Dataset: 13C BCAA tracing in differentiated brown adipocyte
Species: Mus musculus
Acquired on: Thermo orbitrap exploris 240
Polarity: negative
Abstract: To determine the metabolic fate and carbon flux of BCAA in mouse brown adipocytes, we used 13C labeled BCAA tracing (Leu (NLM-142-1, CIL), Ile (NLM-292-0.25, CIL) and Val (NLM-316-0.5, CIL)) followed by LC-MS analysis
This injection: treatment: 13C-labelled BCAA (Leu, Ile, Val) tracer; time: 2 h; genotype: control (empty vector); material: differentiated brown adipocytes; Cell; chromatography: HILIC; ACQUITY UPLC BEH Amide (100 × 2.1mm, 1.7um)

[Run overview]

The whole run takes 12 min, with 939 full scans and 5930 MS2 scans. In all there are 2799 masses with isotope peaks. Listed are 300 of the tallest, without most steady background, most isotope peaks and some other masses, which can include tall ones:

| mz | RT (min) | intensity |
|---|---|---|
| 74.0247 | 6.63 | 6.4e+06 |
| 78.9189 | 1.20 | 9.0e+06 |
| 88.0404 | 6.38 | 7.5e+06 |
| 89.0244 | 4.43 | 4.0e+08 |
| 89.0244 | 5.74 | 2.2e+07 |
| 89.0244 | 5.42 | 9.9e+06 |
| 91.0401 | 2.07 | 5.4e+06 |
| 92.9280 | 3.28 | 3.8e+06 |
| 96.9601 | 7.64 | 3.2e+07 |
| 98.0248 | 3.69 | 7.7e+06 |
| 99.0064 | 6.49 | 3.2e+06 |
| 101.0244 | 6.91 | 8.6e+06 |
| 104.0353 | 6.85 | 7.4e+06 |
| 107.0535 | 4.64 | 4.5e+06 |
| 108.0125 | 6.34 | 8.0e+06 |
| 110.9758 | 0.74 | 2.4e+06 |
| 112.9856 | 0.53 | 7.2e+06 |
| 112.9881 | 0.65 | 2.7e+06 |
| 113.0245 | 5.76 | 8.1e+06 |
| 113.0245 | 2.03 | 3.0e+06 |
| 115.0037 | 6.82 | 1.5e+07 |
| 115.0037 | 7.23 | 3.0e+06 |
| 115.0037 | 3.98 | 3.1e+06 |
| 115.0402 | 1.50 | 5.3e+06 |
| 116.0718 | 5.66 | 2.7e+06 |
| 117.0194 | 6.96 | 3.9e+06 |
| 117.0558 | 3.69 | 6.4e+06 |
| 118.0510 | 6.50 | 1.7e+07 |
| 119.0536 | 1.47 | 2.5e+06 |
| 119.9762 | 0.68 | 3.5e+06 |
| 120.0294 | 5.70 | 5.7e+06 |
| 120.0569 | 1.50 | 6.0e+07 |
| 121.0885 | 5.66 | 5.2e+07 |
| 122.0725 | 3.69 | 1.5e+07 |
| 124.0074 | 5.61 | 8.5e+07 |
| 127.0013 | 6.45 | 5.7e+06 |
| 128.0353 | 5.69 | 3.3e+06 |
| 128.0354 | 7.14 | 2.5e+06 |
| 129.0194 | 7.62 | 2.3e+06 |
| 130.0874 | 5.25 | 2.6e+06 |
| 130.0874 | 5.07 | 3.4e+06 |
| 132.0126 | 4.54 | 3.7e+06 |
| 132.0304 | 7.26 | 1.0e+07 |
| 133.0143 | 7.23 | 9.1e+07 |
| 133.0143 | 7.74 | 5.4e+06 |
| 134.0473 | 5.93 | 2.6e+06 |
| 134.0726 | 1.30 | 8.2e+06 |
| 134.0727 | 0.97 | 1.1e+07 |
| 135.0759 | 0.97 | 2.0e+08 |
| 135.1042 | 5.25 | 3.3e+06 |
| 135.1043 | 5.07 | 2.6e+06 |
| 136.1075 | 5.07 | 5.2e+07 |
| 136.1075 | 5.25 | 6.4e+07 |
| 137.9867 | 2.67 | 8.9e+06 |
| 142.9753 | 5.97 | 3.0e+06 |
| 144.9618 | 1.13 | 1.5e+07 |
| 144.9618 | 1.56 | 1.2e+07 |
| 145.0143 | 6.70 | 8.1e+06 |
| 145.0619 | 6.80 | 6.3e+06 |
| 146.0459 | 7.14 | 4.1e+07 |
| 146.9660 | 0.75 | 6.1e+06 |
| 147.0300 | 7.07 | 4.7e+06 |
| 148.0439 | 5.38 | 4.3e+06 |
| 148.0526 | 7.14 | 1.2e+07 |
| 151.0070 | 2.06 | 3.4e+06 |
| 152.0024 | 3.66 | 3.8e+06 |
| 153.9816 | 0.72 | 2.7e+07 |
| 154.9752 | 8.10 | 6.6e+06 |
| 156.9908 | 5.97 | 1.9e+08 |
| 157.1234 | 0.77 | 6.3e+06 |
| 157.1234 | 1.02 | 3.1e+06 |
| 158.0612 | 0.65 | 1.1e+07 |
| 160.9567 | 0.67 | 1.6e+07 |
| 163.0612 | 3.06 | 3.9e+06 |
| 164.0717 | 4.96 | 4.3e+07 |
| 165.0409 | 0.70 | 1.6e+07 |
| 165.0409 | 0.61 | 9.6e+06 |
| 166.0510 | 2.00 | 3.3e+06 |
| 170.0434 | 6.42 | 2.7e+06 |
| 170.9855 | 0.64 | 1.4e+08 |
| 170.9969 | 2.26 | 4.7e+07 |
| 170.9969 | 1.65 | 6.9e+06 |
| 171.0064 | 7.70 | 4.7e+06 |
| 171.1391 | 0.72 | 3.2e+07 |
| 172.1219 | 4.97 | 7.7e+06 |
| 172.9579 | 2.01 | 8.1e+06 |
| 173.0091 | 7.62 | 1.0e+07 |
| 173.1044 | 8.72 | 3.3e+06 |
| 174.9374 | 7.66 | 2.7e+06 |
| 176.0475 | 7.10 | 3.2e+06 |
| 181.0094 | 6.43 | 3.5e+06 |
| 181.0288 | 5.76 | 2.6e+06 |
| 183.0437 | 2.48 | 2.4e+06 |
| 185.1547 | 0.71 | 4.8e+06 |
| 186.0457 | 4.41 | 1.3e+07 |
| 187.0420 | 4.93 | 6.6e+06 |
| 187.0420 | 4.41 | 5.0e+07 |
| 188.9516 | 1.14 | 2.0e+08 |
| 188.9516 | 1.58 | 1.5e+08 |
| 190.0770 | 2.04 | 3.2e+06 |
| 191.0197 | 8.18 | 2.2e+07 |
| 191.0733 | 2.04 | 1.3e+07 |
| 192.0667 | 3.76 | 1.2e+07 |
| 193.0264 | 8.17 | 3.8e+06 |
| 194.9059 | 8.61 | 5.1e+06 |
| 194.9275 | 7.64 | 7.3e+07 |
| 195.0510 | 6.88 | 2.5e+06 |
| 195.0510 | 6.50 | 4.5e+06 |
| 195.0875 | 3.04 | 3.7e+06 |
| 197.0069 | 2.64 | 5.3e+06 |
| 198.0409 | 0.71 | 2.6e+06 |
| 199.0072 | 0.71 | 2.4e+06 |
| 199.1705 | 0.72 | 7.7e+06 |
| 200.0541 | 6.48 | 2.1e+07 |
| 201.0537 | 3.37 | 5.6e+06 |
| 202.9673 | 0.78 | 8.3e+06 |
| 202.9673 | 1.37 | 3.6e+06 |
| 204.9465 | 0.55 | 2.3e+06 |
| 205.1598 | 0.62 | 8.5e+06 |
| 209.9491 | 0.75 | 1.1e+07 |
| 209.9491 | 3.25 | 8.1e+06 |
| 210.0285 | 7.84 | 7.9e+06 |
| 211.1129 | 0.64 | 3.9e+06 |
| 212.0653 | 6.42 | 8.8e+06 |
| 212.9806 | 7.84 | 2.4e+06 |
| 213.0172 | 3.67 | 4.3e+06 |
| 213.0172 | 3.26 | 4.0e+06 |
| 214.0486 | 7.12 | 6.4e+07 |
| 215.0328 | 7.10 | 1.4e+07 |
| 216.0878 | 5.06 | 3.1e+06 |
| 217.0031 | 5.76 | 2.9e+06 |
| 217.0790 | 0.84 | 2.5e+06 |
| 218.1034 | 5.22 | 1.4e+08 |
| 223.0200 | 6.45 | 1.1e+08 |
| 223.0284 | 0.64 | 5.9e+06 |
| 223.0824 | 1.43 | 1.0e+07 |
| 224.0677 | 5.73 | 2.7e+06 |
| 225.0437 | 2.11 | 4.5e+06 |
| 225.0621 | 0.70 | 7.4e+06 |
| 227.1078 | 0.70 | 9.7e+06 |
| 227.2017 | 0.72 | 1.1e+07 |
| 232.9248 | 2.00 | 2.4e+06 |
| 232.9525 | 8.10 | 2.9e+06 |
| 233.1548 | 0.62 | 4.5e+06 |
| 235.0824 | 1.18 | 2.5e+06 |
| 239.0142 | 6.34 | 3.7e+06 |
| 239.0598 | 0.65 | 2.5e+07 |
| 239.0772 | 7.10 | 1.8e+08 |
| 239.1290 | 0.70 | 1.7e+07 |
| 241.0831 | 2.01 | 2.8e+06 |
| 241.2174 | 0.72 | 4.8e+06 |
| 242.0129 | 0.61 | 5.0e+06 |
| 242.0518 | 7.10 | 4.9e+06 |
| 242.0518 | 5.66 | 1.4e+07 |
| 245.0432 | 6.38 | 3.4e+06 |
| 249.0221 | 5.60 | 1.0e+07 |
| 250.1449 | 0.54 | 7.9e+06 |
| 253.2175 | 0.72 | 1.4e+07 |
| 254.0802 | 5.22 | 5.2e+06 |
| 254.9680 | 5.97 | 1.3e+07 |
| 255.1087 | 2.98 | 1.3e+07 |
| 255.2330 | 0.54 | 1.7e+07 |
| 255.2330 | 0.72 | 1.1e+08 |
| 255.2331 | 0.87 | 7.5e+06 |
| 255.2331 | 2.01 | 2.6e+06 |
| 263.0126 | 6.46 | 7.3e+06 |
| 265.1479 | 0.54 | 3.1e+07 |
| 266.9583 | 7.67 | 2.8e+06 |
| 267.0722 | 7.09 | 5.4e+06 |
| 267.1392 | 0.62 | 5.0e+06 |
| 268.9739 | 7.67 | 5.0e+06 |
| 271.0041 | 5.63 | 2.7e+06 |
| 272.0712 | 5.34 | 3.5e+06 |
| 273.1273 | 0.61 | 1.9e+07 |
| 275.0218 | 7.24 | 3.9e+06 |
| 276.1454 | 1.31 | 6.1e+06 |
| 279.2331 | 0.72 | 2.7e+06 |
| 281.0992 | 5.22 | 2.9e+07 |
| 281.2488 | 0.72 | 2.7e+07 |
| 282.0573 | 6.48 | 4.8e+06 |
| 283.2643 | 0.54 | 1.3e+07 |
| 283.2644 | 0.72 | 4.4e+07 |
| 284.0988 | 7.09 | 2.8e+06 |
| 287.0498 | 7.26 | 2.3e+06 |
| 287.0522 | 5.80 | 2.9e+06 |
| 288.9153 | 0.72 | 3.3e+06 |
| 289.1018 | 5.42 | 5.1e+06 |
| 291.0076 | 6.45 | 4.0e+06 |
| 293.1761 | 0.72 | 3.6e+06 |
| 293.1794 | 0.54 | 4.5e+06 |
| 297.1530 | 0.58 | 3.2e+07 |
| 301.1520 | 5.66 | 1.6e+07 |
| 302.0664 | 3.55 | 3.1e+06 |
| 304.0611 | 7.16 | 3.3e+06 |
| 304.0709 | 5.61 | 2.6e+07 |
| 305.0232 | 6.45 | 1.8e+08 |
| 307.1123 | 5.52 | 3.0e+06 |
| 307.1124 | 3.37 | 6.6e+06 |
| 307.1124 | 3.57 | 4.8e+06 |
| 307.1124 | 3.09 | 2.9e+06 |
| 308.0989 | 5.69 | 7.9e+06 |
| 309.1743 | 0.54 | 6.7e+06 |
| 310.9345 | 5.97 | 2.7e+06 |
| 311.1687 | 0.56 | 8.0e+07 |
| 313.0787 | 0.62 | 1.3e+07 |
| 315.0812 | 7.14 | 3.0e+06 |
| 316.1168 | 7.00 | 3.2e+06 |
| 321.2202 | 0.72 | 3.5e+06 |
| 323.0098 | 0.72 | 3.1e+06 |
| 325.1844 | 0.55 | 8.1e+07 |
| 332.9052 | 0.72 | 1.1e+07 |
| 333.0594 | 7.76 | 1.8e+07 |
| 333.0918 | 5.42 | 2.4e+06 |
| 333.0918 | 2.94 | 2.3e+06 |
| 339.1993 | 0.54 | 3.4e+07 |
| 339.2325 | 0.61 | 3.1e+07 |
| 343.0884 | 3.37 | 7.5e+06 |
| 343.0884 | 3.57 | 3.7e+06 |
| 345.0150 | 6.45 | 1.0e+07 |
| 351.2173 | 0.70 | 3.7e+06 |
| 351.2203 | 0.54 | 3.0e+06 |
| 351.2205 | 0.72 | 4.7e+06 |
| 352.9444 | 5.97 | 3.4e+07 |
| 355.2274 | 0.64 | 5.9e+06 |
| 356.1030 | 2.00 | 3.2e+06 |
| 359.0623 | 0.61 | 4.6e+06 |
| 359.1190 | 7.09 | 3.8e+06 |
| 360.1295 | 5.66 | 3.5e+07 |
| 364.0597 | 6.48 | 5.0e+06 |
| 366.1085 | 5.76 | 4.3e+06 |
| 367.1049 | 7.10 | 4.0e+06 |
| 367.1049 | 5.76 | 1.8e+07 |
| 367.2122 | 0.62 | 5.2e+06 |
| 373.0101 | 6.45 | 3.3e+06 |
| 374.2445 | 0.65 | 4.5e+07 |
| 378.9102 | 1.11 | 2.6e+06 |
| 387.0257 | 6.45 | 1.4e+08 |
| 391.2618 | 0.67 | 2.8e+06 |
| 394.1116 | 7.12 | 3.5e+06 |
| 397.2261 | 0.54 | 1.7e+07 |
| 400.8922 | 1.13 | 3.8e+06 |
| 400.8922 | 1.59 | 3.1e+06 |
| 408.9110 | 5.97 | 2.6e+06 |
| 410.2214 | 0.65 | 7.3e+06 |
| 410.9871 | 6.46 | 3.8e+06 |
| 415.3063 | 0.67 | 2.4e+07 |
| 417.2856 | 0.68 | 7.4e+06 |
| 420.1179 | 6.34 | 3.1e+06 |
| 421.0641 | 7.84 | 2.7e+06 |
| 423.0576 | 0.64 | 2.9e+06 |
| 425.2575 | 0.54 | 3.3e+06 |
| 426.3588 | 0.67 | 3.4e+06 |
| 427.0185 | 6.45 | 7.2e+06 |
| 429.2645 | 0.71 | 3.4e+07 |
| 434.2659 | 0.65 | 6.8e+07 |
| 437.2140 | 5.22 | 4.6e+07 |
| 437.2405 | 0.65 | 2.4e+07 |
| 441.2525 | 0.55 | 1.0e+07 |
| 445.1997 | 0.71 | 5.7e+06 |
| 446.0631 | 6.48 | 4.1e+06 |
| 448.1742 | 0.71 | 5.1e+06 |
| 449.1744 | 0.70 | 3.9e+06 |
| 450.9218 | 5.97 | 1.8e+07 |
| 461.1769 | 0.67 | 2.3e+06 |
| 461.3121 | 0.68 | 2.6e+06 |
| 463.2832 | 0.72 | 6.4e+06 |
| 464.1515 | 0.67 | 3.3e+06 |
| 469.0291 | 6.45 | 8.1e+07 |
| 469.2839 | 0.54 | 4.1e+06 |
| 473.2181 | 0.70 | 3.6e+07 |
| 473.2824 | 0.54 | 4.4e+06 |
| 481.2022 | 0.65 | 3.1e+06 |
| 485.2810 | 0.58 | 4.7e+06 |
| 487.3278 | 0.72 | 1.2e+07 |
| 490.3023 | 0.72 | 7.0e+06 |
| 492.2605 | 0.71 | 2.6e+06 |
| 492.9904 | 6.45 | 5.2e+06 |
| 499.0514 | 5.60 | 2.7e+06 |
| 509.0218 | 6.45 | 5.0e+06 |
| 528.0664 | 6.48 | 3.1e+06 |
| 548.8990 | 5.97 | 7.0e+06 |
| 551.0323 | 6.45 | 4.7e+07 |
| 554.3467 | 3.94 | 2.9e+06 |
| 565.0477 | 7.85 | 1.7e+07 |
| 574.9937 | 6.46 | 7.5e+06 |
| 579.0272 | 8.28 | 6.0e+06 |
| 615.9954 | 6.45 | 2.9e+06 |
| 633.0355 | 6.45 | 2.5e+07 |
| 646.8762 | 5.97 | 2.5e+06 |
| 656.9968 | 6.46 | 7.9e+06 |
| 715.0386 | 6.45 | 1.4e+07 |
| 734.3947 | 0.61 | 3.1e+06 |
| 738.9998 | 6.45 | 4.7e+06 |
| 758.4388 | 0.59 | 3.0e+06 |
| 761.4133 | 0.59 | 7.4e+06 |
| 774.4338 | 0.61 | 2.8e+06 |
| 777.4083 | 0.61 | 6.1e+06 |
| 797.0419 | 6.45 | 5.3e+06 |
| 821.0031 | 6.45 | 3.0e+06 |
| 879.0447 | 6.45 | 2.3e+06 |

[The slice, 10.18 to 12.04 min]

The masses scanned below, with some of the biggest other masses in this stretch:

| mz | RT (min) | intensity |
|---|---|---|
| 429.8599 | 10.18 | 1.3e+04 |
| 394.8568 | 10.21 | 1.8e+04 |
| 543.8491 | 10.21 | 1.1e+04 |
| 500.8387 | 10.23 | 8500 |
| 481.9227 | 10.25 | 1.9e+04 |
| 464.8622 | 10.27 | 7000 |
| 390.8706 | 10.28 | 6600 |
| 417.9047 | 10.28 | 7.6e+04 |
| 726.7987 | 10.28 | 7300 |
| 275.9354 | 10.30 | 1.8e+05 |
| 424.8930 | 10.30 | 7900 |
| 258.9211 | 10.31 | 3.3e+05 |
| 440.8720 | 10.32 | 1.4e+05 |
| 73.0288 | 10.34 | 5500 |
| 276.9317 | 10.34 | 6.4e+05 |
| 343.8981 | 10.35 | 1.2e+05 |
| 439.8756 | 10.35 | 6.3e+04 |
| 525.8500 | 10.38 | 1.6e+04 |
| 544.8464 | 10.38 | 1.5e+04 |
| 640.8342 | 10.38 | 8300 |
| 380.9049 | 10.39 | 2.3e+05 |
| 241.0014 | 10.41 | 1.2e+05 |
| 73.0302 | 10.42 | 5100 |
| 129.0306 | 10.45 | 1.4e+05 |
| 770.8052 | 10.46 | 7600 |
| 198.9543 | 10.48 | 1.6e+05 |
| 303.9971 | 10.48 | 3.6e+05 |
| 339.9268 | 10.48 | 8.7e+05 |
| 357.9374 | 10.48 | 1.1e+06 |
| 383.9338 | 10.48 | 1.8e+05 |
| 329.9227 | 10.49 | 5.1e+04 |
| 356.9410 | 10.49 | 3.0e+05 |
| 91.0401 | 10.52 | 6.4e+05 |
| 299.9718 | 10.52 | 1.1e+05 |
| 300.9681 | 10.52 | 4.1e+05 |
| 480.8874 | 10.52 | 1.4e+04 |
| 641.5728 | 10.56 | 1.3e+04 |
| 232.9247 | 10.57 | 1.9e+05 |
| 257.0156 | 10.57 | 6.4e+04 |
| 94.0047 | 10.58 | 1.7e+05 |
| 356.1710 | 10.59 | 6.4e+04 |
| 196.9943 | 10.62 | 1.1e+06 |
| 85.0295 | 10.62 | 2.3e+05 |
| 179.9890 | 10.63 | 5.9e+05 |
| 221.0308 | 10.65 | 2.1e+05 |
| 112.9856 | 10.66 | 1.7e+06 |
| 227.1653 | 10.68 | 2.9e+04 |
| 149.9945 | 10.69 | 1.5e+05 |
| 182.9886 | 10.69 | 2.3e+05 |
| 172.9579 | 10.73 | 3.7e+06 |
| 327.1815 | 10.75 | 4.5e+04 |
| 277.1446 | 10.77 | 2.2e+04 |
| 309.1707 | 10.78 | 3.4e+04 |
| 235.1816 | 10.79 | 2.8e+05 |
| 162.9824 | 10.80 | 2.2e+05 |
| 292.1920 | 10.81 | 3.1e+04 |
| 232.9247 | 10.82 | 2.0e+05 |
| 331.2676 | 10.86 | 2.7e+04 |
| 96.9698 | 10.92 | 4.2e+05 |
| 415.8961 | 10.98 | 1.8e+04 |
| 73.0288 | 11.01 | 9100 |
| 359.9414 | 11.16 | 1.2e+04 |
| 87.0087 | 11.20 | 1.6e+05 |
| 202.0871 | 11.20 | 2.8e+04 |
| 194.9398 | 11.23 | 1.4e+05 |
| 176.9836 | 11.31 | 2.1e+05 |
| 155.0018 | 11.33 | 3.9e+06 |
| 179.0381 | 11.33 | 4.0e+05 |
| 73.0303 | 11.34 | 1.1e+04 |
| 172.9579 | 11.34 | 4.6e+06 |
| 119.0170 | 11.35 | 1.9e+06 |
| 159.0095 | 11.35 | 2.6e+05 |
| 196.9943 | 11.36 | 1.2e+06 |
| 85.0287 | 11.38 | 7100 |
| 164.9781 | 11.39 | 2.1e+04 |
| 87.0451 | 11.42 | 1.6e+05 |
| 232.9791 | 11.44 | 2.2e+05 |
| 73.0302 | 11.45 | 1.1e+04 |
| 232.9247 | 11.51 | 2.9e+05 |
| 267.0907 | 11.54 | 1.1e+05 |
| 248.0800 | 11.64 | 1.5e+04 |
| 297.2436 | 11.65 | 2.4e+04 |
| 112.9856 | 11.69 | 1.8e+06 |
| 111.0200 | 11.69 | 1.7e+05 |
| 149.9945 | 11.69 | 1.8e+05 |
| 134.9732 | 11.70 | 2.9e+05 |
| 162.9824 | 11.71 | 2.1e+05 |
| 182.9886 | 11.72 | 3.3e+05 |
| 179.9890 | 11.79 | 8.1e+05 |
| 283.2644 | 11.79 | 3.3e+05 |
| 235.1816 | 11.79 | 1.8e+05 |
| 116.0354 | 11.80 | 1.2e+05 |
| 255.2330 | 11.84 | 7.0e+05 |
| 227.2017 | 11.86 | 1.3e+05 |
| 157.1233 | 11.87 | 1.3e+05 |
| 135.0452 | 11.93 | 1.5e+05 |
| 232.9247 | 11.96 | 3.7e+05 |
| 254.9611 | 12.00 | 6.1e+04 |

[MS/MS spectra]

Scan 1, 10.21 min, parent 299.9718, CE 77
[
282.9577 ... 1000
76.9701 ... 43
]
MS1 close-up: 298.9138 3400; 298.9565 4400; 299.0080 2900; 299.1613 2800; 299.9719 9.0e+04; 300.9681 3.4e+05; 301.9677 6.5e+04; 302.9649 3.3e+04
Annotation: Reads as inorganic or metal-containing ion. A better scan would help confirm this. (p = 0.78)

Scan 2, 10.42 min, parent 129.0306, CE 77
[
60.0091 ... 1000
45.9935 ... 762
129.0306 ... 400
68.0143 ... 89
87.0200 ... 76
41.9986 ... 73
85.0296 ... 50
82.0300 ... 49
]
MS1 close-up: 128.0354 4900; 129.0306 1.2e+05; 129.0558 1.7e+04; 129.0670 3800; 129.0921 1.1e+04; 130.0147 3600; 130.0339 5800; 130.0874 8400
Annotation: The ion is C4H5N2O3-. (p = 0.99).
Peak assignments:
- 41.9986 CNO- loss of C3H5NO2
- 60.0091 CH2NO2- loss of C3H3NO
- 68.0143 C3H2NO- loss of CH3NO2
- 87.0200 C2H3N2O2- loss of C2H2O
- 129.0306 precursor

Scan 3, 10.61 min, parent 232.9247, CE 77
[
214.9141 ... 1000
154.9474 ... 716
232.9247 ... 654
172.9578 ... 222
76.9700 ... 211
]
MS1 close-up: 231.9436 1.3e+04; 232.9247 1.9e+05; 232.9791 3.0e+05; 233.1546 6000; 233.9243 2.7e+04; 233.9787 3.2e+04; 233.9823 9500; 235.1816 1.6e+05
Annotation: Reads as inorganic or metal-containing ion. (p = 0.80) The spectrum may be mixed.

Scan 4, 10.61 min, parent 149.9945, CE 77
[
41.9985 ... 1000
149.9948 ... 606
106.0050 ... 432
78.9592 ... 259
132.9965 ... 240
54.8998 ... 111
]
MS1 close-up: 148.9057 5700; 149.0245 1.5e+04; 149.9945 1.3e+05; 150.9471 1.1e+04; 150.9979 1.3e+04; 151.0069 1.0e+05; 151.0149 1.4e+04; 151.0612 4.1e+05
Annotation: C5N3O3-; most likely C5HN3O3 as [M-H]-. No structure assigned.

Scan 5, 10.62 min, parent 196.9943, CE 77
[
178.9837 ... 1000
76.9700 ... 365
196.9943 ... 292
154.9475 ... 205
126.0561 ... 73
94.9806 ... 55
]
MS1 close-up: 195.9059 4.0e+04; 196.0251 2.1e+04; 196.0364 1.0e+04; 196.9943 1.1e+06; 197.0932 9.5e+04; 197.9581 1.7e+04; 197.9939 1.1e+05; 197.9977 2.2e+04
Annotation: Reads as inorganic or metal-containing ion. (p = 0.80)

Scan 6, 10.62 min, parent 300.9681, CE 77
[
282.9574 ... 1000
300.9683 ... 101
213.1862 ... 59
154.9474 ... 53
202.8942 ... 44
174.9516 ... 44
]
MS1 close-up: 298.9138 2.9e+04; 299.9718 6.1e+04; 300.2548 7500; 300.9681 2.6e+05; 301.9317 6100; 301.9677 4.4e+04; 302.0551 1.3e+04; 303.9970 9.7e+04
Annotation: Reads as inorganic or metal-containing ion. A better scan would help confirm this. (p = 0.78)

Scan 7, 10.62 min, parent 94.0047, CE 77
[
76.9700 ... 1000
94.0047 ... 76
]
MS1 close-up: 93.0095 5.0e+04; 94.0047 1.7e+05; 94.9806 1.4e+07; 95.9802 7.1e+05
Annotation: Reads as inorganic or metal-containing ion. (p = 0.80)

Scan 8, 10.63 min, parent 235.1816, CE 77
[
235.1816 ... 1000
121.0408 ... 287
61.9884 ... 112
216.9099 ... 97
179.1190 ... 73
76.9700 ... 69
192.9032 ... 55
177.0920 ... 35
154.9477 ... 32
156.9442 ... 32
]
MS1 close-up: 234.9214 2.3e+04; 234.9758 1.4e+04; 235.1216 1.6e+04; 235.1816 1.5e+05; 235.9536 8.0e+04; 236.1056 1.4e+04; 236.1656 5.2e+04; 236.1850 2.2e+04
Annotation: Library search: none. Formula: undetermined. Losses from the precursor: C4H8 to 179.1190.

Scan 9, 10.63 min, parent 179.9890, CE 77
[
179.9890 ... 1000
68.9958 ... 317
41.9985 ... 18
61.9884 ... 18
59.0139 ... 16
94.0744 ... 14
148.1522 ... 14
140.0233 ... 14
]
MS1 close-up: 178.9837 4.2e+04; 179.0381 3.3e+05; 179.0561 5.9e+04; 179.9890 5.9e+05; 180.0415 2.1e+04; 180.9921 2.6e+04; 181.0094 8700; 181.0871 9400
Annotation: C3F6NO-; most likely C3HF6NO as [M-H]-. No structure assigned. (p = 0.79).
Peak assignments:
- 41.9985 CNO-
- 68.9958 CF3-
- 179.9890 precursor
Chance of each structure for C3HF6NO [M-H]-:
- N-(1,1,1,3,3,3-hexafluoropropan-2-ylidene)hydroxylamine, ON=C(C(F)(F)F)C(F)(F)F: 29%
- 2,2,2-trifluoro-N-(trifluoromethyl)acetamide, O=C(NC(F)(F)F)C(F)(F)F: 28%
- none of these: 43%

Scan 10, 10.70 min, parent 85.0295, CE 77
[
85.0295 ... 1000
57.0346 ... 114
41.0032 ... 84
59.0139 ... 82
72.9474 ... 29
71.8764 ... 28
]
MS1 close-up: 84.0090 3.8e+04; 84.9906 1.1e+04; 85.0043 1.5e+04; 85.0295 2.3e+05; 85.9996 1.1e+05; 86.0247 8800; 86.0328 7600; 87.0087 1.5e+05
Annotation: C4H5O2-; most likely C4H6O2 as [M-H]-. No structure assigned. (p = 0.97).
Peak assignments:
- 41.0032 C2HO- loss of C2H4O
- 57.0346 C3H5O- loss of CO
- 59.0139 C2H3O2- loss of C2H2
- 85.0295 precursor
Chance of each structure for C4H6O2 [M-H]-:
- Methacrylic acid, C=C(C)C(=O)O: 29%
- But-3-enoic acid, C=CCC(=O)O: 8%
- buta-1,3-diene-2,3-diol, C=C(O)C(=C)O: 8%
- Vinyl acetate, C=COC(C)=O: 4%
- none of these: 51%

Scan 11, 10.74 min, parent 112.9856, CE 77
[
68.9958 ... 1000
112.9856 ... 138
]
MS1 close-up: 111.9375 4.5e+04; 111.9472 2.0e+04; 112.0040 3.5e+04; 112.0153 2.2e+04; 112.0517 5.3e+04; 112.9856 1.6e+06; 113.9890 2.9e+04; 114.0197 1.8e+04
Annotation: The ion is C2F3O2-. Possibly formed in the source. (p = 1.00).
Peak assignments:
- 68.9958 CF3- loss of CO2
- 112.9856 precursor

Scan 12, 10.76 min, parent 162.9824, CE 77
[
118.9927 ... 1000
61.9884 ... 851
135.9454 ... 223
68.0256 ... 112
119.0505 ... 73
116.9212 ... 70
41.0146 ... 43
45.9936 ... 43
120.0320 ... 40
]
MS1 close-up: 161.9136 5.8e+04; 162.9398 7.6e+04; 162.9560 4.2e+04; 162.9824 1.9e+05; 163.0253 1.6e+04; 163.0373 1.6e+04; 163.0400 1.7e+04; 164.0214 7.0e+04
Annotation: Tentative composition C3F5O2-. This spectrum alone may not be enough to confirm it. Some main peaks are unassigned, so the spectrum may be mixed.

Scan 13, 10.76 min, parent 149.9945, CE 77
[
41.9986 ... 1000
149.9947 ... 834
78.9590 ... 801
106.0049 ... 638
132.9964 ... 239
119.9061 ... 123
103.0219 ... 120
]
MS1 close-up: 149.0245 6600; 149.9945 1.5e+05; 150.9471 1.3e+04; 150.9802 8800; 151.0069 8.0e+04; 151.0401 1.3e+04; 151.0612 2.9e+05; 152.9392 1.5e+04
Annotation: C5N3O3-; most likely C5HN3O3 as [M-H]-. No structure assigned.

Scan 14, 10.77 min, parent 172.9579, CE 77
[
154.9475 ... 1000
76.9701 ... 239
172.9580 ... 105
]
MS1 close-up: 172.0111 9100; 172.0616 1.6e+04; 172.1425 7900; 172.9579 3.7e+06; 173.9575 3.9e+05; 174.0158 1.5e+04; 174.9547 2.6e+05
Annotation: Reads as inorganic or metal-containing ion. (p = 0.80)

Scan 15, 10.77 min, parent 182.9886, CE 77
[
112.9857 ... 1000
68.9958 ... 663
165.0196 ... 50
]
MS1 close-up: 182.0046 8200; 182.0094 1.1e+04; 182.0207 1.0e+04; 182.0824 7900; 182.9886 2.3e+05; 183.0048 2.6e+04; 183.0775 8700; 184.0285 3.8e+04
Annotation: Tentative composition C3HF6O2-. (p = 0.78).
Peak assignments:
- 68.9958 CF3-
- 112.9857 C2F3O2- loss of CHF3

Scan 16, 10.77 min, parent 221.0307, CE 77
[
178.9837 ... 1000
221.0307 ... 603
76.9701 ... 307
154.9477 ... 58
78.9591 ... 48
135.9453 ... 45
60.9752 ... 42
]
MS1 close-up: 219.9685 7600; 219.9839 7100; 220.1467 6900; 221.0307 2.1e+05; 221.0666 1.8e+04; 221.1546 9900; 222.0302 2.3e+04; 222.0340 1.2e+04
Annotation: Reads as inorganic or metal-containing ion. (p = 0.80)

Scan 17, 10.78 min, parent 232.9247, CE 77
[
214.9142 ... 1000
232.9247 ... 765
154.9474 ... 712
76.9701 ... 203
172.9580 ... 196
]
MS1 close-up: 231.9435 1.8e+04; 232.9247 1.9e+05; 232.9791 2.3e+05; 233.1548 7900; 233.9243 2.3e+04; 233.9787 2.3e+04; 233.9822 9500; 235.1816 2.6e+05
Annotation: Reads as inorganic or metal-containing ion. (p = 0.80) The spectrum may be mixed.

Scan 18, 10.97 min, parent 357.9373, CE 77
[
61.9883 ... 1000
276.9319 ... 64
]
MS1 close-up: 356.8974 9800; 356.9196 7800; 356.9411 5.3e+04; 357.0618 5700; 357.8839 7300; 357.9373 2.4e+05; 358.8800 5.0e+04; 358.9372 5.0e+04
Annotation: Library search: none. Ranked ion formulas (unconfirmed): C12H6BrFNO6- 0.14.

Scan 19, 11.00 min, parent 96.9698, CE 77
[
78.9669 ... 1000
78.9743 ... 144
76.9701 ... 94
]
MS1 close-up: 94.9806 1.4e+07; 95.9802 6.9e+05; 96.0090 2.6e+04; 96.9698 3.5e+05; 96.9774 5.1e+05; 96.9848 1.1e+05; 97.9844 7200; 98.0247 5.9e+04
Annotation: Reads as inorganic or metal-containing ion. (p = 0.80) The spectrum may be mixed.

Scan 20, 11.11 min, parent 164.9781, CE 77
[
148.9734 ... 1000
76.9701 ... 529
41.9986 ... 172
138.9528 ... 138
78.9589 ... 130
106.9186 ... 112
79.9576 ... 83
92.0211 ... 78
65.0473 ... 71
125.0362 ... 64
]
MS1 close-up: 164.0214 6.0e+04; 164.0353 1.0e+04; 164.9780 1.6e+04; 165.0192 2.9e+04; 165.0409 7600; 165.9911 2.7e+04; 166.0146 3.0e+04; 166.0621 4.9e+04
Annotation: Reads as inorganic or metal-containing ion. (p = 0.80) The spectrum may be mixed.

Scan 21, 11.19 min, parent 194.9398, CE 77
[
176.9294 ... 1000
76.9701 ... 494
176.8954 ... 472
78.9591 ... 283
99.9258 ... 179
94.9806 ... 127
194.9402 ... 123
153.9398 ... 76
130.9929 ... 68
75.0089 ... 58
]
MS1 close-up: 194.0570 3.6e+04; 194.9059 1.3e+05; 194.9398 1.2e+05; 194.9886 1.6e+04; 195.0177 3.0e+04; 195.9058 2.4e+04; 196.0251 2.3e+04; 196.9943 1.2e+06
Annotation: Reads as inorganic or metal-containing ion. (p = 0.80) The spectrum may be mixed.

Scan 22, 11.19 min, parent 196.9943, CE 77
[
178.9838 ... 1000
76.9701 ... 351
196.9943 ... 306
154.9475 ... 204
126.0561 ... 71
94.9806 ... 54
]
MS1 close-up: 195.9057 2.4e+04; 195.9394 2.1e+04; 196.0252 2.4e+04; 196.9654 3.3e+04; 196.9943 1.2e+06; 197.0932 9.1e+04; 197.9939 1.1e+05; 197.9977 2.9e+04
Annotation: Reads as inorganic or metal-containing ion. (p = 0.80)

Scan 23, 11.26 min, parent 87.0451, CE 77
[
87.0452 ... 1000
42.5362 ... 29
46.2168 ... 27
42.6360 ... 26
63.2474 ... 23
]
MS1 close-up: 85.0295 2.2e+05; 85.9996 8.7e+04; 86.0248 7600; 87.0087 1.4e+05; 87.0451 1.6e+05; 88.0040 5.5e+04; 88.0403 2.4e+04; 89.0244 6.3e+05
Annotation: The ion is C4H7O2-. A better scan would help confirm this. The spectrum may be mixed.

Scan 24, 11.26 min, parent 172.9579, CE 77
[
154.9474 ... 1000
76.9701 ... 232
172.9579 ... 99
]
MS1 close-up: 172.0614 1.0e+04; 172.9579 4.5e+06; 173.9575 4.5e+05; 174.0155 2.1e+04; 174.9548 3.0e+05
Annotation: Reads as inorganic or metal-containing ion. (p = 0.80)

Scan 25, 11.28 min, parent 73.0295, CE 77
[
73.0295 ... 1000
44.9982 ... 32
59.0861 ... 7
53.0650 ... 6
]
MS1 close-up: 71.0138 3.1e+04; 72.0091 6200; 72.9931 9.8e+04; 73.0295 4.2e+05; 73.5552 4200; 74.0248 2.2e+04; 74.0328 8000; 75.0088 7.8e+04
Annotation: The ion is C3H5O2-. (p = 1.00).
Peak assignments:
- 44.9982 CHO2- loss of C2H4
- 73.0295 precursor
Chance of each structure for C3H6O2 [M-H]-:
- propionate, CCC(=O)O: 28%
- none of these: 72%

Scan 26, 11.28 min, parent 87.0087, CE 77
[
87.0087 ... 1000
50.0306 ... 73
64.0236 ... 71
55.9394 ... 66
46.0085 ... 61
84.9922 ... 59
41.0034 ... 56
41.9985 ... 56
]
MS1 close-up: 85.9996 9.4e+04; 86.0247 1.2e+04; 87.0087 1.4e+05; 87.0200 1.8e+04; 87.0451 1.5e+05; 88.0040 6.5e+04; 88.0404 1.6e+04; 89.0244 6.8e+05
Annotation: The ion is C3H3O3-. A better scan would help confirm this. The spectrum may be mixed.

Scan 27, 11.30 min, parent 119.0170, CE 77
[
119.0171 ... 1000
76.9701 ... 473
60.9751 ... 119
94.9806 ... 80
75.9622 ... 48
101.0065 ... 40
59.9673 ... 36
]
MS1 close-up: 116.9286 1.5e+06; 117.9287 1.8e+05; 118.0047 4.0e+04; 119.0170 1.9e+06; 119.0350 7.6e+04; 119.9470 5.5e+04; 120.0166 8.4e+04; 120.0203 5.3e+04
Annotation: Tentative composition C4H7O2S-. (p = 0.51). Class: Sulfonyls.
Peak assignments:
- 60.9751 CHOS- loss of C3H6O
- 76.9701 CHO2S- loss of C3H6
- 101.0065 C4H5OS- loss of H2O
- 119.0171 precursor

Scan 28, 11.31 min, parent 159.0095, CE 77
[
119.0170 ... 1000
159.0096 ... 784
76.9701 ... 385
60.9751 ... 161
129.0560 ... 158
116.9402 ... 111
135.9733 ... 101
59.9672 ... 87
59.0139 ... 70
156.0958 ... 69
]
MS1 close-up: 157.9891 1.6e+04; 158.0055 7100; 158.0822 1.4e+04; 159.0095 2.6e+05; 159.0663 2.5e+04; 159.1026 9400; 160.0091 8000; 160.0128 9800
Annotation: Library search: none. Formula: undetermined.

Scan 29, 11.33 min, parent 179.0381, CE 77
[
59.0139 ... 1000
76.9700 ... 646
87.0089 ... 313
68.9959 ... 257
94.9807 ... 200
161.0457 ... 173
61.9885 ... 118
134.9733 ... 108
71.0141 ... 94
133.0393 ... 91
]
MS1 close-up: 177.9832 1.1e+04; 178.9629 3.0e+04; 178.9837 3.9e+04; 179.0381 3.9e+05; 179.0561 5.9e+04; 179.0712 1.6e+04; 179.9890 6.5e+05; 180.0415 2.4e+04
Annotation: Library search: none. Ranked ion formulas (unconfirmed): C6H11O4S- 0.93. Assuming C6H11O4S-: fragment formulas: 94.9807 CH3O3S-, 87.0089 C3H3O3-, 76.9700 CHO2S-, 71.0141 C3H3O2-, 59.0139 C2H3O2-.

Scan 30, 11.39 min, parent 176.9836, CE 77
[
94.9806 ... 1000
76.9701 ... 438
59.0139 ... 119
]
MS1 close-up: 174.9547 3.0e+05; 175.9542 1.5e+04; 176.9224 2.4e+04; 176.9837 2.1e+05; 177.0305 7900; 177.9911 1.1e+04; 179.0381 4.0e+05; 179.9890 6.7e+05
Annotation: Reads as inorganic or metal-containing ion. (p = 0.80)

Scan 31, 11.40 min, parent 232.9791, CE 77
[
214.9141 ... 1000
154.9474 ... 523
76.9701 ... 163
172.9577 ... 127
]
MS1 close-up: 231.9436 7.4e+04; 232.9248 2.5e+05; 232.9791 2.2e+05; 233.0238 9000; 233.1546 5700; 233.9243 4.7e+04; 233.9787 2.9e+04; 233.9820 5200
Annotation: Reads as inorganic or metal-containing ion. (p = 0.80) The spectrum may be mixed.

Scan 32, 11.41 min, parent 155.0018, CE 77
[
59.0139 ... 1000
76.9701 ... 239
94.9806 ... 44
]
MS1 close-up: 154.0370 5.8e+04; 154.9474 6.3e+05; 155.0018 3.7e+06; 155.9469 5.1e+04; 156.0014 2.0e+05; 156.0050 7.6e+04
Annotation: Tentative composition C3H7O5S-. This spectrum alone may not be enough to confirm it. (p = 0.84).
Peak assignments:
- 59.0139 C2H3O2- loss of CH4O3S
- 76.9701 CHO2S- loss of C2H6O3
- 94.9806 CH3O3S- loss of C2H4O2
Chance of each structure for C3H8O5S [M-H]-:
- LLQ, O=S(=O)(O)CC(O)CO: 45%
- 2,2-dihydroxypropane-1-sulfonic acid, CC(O)(O)CS(=O)(=O)O: 3%
- none of these: 52%

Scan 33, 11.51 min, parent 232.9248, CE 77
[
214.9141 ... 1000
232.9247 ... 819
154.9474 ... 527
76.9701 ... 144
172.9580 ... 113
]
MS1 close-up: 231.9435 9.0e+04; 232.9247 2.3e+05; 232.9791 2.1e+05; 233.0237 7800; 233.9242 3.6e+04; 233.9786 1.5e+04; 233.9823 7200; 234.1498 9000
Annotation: Reads as inorganic or metal-containing ion. (p = 0.80) The spectrum may be mixed.

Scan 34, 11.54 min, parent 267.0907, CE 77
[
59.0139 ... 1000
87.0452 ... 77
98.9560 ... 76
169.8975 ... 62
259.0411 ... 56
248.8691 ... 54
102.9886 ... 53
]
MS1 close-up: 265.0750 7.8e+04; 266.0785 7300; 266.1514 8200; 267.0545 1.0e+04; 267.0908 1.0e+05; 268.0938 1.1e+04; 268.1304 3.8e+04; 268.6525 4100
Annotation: Tentative composition C10H19O6S-. A better scan would help confirm this. (p = 0.72).
Peak assignments:
- 59.0139 C2H3O2-
- 87.0452 C4H7O2-

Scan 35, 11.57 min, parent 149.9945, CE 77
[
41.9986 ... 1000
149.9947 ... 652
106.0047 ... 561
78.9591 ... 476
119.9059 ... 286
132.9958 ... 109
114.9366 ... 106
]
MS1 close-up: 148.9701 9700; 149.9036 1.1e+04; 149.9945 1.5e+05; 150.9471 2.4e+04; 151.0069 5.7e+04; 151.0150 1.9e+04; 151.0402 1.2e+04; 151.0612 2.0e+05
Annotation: C5N3O3-; most likely C5HN3O3 as [M-H]-. No structure assigned.

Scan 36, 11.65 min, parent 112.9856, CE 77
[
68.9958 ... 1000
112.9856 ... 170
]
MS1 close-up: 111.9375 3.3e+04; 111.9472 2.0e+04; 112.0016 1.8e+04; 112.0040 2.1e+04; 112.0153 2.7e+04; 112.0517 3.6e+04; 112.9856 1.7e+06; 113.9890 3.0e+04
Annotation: The ion is C2F3O2-. Possibly formed in the source. (p = 1.00).
Peak assignments:
- 68.9958 CF3- loss of CO2
- 112.9856 precursor

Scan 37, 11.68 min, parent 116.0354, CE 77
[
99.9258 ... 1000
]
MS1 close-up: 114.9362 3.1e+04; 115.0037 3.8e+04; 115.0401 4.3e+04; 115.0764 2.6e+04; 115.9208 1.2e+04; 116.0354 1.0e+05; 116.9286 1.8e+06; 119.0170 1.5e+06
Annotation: Tentative composition C4H6NO3-. A better scan would help confirm this. Some main peaks are unassigned, so the spectrum may be mixed.

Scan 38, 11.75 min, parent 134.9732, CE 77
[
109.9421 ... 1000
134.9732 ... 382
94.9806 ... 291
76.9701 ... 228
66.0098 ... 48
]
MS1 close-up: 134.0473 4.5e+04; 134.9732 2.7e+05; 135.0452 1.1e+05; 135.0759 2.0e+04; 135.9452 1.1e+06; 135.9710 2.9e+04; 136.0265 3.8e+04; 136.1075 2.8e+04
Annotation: Reads as inorganic or metal-containing ion. (p = 0.80)

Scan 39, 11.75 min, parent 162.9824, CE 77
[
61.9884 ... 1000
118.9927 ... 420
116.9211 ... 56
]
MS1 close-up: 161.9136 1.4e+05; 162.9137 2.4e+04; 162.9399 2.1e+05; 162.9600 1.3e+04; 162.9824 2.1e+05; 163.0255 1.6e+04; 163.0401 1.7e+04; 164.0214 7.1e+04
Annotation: Tentative composition C3F5O2-. This spectrum alone may not be enough to confirm it. Some main peaks are unassigned, so the spectrum may be mixed. The spectrum may be mixed.

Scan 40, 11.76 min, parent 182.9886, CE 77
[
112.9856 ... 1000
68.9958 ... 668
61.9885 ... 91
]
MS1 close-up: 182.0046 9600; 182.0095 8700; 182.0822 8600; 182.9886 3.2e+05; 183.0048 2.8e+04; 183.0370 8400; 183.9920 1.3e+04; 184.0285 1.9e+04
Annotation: The ion is C3HF6O2-. (p = 0.99).
Peak assignments:
- 68.9958 CF3-
- 112.9856 C2F3O2- loss of CHF3

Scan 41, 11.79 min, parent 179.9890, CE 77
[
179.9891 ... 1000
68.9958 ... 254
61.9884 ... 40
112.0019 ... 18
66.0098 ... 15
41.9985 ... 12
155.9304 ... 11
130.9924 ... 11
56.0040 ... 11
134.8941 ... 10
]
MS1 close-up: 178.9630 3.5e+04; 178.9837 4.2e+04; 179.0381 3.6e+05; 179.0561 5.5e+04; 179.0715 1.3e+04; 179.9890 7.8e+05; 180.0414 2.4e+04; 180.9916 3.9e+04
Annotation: Tentative composition C3F6NO-. (p = 0.79).
Peak assignments:
- 41.9985 CNO-
- 68.9958 CF3-
- 130.9924 C3F5- loss of FNO
- 179.9891 precursor

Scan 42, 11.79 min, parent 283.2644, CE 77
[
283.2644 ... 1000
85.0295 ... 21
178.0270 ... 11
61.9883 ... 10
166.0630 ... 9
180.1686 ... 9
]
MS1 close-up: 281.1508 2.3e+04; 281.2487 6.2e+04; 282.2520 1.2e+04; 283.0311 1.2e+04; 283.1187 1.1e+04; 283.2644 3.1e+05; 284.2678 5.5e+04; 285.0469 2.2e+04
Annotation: The ion is C18H35O2-.

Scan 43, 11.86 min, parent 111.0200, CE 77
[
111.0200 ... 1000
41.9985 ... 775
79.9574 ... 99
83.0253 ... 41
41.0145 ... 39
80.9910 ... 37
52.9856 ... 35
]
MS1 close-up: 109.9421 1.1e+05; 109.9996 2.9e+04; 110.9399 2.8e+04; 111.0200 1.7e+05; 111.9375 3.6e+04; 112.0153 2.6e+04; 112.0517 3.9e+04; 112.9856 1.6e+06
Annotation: C4H3N2O2-; most likely C4H4N2O2 as [M-H]-. No structure assigned. (p = 0.96).
Peak assignments:
- 41.9985 CNO- loss of C3H3NO
- 83.0253 C3H3N2O- loss of CO
- 111.0200 precursor
Chance of each structure for C4H4N2O2 [M-H]-:
- Uracil, O=c1cc[nH]c(=O)[nH]1: 36%
- 2-methylideneimidazolidine-4,5-dione, C=C1NC(=O)C(=O)N1: 5%
- 5-methylimidazole-2,4-dione, CC1=NC(=O)NC1=O: 3%
- pyrazine-2,5-diol, Oc1cnc(O)cn1: 3%
- none of these: 53%

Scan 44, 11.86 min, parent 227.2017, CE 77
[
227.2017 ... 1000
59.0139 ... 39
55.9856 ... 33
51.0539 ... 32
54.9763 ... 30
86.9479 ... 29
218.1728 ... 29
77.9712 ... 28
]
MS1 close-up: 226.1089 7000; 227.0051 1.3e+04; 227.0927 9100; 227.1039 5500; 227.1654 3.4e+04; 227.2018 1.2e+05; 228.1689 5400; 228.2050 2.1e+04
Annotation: C14H27O2-; most likely C14H28O2 as [M-H]-. No structure assigned.

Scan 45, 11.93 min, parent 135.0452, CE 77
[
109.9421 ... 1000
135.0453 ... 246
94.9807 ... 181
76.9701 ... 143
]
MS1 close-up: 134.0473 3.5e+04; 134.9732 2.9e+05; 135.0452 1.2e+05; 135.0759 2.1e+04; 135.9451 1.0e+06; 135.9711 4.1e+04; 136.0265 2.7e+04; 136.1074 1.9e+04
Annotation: Tentative composition C8H7O2-. Some main peaks are unassigned, so the spectrum may be mixed. The spectrum may be mixed.

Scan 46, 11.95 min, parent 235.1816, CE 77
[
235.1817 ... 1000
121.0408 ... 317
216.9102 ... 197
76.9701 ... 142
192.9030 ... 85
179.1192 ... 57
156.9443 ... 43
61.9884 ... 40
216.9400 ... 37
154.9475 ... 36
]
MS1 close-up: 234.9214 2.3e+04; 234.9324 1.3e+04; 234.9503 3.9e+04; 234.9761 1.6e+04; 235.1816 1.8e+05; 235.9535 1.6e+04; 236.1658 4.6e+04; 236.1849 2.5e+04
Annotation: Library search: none. Formula: undetermined. Losses from the precursor: C4H8 to 179.1192.

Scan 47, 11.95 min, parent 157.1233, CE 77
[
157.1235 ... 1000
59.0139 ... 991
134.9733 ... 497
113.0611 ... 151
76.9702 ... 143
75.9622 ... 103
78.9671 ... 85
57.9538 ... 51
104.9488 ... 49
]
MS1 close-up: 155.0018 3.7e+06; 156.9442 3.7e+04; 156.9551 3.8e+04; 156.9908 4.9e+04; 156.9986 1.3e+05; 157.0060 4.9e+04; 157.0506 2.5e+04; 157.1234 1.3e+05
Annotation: C9H17O2-; most likely C9H18O2 as [M-H]-. No structure assigned. (p = 0.98).
Peak assignments:
- 59.0139 C2H3O2- loss of C7H14
- 113.0611 C6H9O2- loss of C3H8
- 157.1235 precursor
Chance of each structure for C9H18O2 [M-H]-:
- Heptyl acetate, CCCCCCCOC(C)=O: 35%
- none of these: 65%

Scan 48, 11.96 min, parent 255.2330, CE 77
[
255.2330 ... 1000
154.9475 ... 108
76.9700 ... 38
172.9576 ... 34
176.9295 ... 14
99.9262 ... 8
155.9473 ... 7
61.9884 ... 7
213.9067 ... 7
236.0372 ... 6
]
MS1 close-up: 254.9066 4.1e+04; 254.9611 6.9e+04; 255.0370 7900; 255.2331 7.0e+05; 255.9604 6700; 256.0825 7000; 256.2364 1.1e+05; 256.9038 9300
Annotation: The ion is C16H31O2-.

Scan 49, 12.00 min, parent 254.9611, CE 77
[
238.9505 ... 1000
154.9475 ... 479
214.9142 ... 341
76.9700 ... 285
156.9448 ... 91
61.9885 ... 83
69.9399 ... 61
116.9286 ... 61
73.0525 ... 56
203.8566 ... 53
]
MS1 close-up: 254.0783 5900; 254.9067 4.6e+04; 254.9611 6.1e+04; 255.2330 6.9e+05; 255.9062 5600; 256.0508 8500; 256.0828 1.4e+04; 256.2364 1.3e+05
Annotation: Reads as inorganic or metal-containing ion. (p = 0.80) The spectrum may be mixed.

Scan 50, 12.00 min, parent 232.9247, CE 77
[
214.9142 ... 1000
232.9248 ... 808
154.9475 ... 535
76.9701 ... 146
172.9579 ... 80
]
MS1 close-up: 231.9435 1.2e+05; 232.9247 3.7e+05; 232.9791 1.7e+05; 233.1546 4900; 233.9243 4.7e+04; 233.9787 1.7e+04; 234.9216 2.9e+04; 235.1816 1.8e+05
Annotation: Reads as inorganic or metal-containing ion. (p = 0.80)

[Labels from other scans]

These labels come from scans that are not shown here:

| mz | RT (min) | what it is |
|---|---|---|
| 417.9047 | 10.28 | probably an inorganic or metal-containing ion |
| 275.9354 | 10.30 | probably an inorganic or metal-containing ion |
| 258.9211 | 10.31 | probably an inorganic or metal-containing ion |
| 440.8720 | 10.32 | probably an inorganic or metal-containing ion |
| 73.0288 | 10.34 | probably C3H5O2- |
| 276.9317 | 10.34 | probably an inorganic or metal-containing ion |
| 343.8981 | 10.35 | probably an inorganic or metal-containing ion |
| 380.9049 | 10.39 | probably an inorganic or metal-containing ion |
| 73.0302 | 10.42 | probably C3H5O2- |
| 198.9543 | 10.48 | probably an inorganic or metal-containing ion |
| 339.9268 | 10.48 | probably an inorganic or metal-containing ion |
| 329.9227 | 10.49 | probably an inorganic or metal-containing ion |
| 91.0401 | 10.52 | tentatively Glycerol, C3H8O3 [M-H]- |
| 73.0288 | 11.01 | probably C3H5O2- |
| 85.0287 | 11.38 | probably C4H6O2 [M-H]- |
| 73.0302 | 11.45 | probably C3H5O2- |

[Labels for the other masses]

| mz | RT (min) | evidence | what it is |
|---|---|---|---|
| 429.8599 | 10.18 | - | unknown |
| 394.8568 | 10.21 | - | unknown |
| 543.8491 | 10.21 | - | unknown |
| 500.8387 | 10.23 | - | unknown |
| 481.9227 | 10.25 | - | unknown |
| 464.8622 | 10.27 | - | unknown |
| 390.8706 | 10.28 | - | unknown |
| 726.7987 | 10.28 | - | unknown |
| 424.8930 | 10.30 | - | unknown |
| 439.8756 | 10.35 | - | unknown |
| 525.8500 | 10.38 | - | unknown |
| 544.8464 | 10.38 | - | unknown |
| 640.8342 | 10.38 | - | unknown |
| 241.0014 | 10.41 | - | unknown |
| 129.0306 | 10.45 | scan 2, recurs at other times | C4H5N2O3- (perhaps background, or a peak's tail) |
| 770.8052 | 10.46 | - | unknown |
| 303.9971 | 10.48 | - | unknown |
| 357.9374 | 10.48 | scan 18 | unknown |
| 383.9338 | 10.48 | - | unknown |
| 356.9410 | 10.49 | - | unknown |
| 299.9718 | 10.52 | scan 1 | probably an inorganic or metal-containing ion |
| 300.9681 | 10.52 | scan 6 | probably an inorganic or metal-containing ion |
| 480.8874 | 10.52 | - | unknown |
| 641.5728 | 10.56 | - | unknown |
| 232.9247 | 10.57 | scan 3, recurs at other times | probably an inorganic or metal-containing ion (perhaps background, or a peak's tail) |
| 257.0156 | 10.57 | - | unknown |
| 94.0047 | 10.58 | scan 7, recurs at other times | probably an inorganic or metal-containing ion (perhaps background, or a peak's tail) |
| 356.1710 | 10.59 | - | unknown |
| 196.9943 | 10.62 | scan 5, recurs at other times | probably an inorganic or metal-containing ion (perhaps background, or a peak's tail) |
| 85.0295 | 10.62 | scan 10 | probably C4H6O2 [M-H]- |
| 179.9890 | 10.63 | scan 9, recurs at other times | probably C3HF6NO [M-H]- (perhaps background, or a peak's tail) |
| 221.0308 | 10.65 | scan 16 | probably an inorganic or metal-containing ion |
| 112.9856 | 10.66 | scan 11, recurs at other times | C2F3O2- (perhaps background, or a peak's tail) |
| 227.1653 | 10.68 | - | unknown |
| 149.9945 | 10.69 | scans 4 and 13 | probably C5HN3O3 [M-H]- |
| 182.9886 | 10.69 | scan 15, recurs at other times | tentatively C3HF6O2- (perhaps background, or a peak's tail) |
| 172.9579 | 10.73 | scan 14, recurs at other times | probably an inorganic or metal-containing ion (perhaps background, or a peak's tail) |
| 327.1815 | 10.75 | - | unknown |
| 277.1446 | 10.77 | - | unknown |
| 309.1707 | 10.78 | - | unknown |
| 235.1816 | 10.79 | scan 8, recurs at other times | unknown (perhaps background, or a peak's tail) |
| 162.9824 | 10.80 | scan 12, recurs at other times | tentatively C3F5O2- (the spectrum may be mixed) (perhaps background, or a peak's tail) |
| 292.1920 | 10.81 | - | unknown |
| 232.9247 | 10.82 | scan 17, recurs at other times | probably an inorganic or metal-containing ion (perhaps background, or a peak's tail) |
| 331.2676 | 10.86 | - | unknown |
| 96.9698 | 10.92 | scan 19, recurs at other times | probably an inorganic or metal-containing ion (perhaps background, or a peak's tail) |
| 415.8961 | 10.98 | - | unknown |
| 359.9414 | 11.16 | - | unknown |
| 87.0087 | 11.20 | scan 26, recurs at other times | probably C3H3O3- (the spectrum may be mixed) (perhaps background, or a peak's tail) |
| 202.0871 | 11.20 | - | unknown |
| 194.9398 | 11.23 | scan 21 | probably an inorganic or metal-containing ion |
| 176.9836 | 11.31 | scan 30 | probably an inorganic or metal-containing ion |
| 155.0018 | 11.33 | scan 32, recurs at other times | tentatively C3H7O5S- (perhaps background, or a peak's tail) |
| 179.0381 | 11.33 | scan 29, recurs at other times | unknown (perhaps background, or a peak's tail) |
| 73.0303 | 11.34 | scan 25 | C3H5O2- |
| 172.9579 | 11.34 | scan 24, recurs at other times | probably an inorganic or metal-containing ion (perhaps background, or a peak's tail) |
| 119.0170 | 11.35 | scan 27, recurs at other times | tentatively C4H7O2S- (perhaps background, or a peak's tail) |
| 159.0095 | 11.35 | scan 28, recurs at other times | unknown (perhaps background, or a peak's tail) |
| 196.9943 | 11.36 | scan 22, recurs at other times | probably an inorganic or metal-containing ion (perhaps background, or a peak's tail) |
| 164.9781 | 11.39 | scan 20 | probably an inorganic or metal-containing ion |
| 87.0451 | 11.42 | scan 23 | probably C4H7O2- (the spectrum may be mixed) |
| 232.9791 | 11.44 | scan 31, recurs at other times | probably an inorganic or metal-containing ion (perhaps background, or a peak's tail) |
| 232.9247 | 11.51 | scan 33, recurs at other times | probably an inorganic or metal-containing ion (perhaps background, or a peak's tail) |
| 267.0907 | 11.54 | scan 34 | tentatively C10H19O6S- |
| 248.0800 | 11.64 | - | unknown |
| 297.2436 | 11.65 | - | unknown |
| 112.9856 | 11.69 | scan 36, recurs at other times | C2F3O2- (perhaps background, or a peak's tail) |
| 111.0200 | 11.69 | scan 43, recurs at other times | probably C4H4N2O2 [M-H]- (perhaps background, or a peak's tail) |
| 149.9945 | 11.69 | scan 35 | probably C5HN3O3 [M-H]- |
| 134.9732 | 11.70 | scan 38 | probably an inorganic or metal-containing ion |
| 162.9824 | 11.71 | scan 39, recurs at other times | tentatively C3F5O2- (the spectrum may be mixed) (perhaps background, or a peak's tail) |
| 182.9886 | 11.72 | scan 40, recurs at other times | C3HF6O2- (perhaps background, or a peak's tail) |
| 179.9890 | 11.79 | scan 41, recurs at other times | tentatively C3F6NO- (perhaps background, or a peak's tail) |
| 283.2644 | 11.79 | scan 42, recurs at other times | probably C18H35O2- (perhaps background, or a peak's tail) |
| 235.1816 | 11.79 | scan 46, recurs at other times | unknown (perhaps background, or a peak's tail) |
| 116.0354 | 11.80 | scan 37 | tentatively C4H6NO3- (the spectrum may be mixed) |
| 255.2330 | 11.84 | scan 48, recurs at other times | probably C16H31O2- (perhaps background, or a peak's tail) |
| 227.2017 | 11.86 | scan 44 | probably C14H28O2 [M-H]- |
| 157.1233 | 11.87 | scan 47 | probably C9H18O2 [M-H]- |
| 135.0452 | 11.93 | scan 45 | tentatively C8H7O2- (the spectrum may be mixed) |
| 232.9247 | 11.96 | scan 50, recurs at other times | probably an inorganic or metal-containing ion (perhaps background, or a peak's tail) |
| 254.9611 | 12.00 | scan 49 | probably an inorganic or metal-containing ion |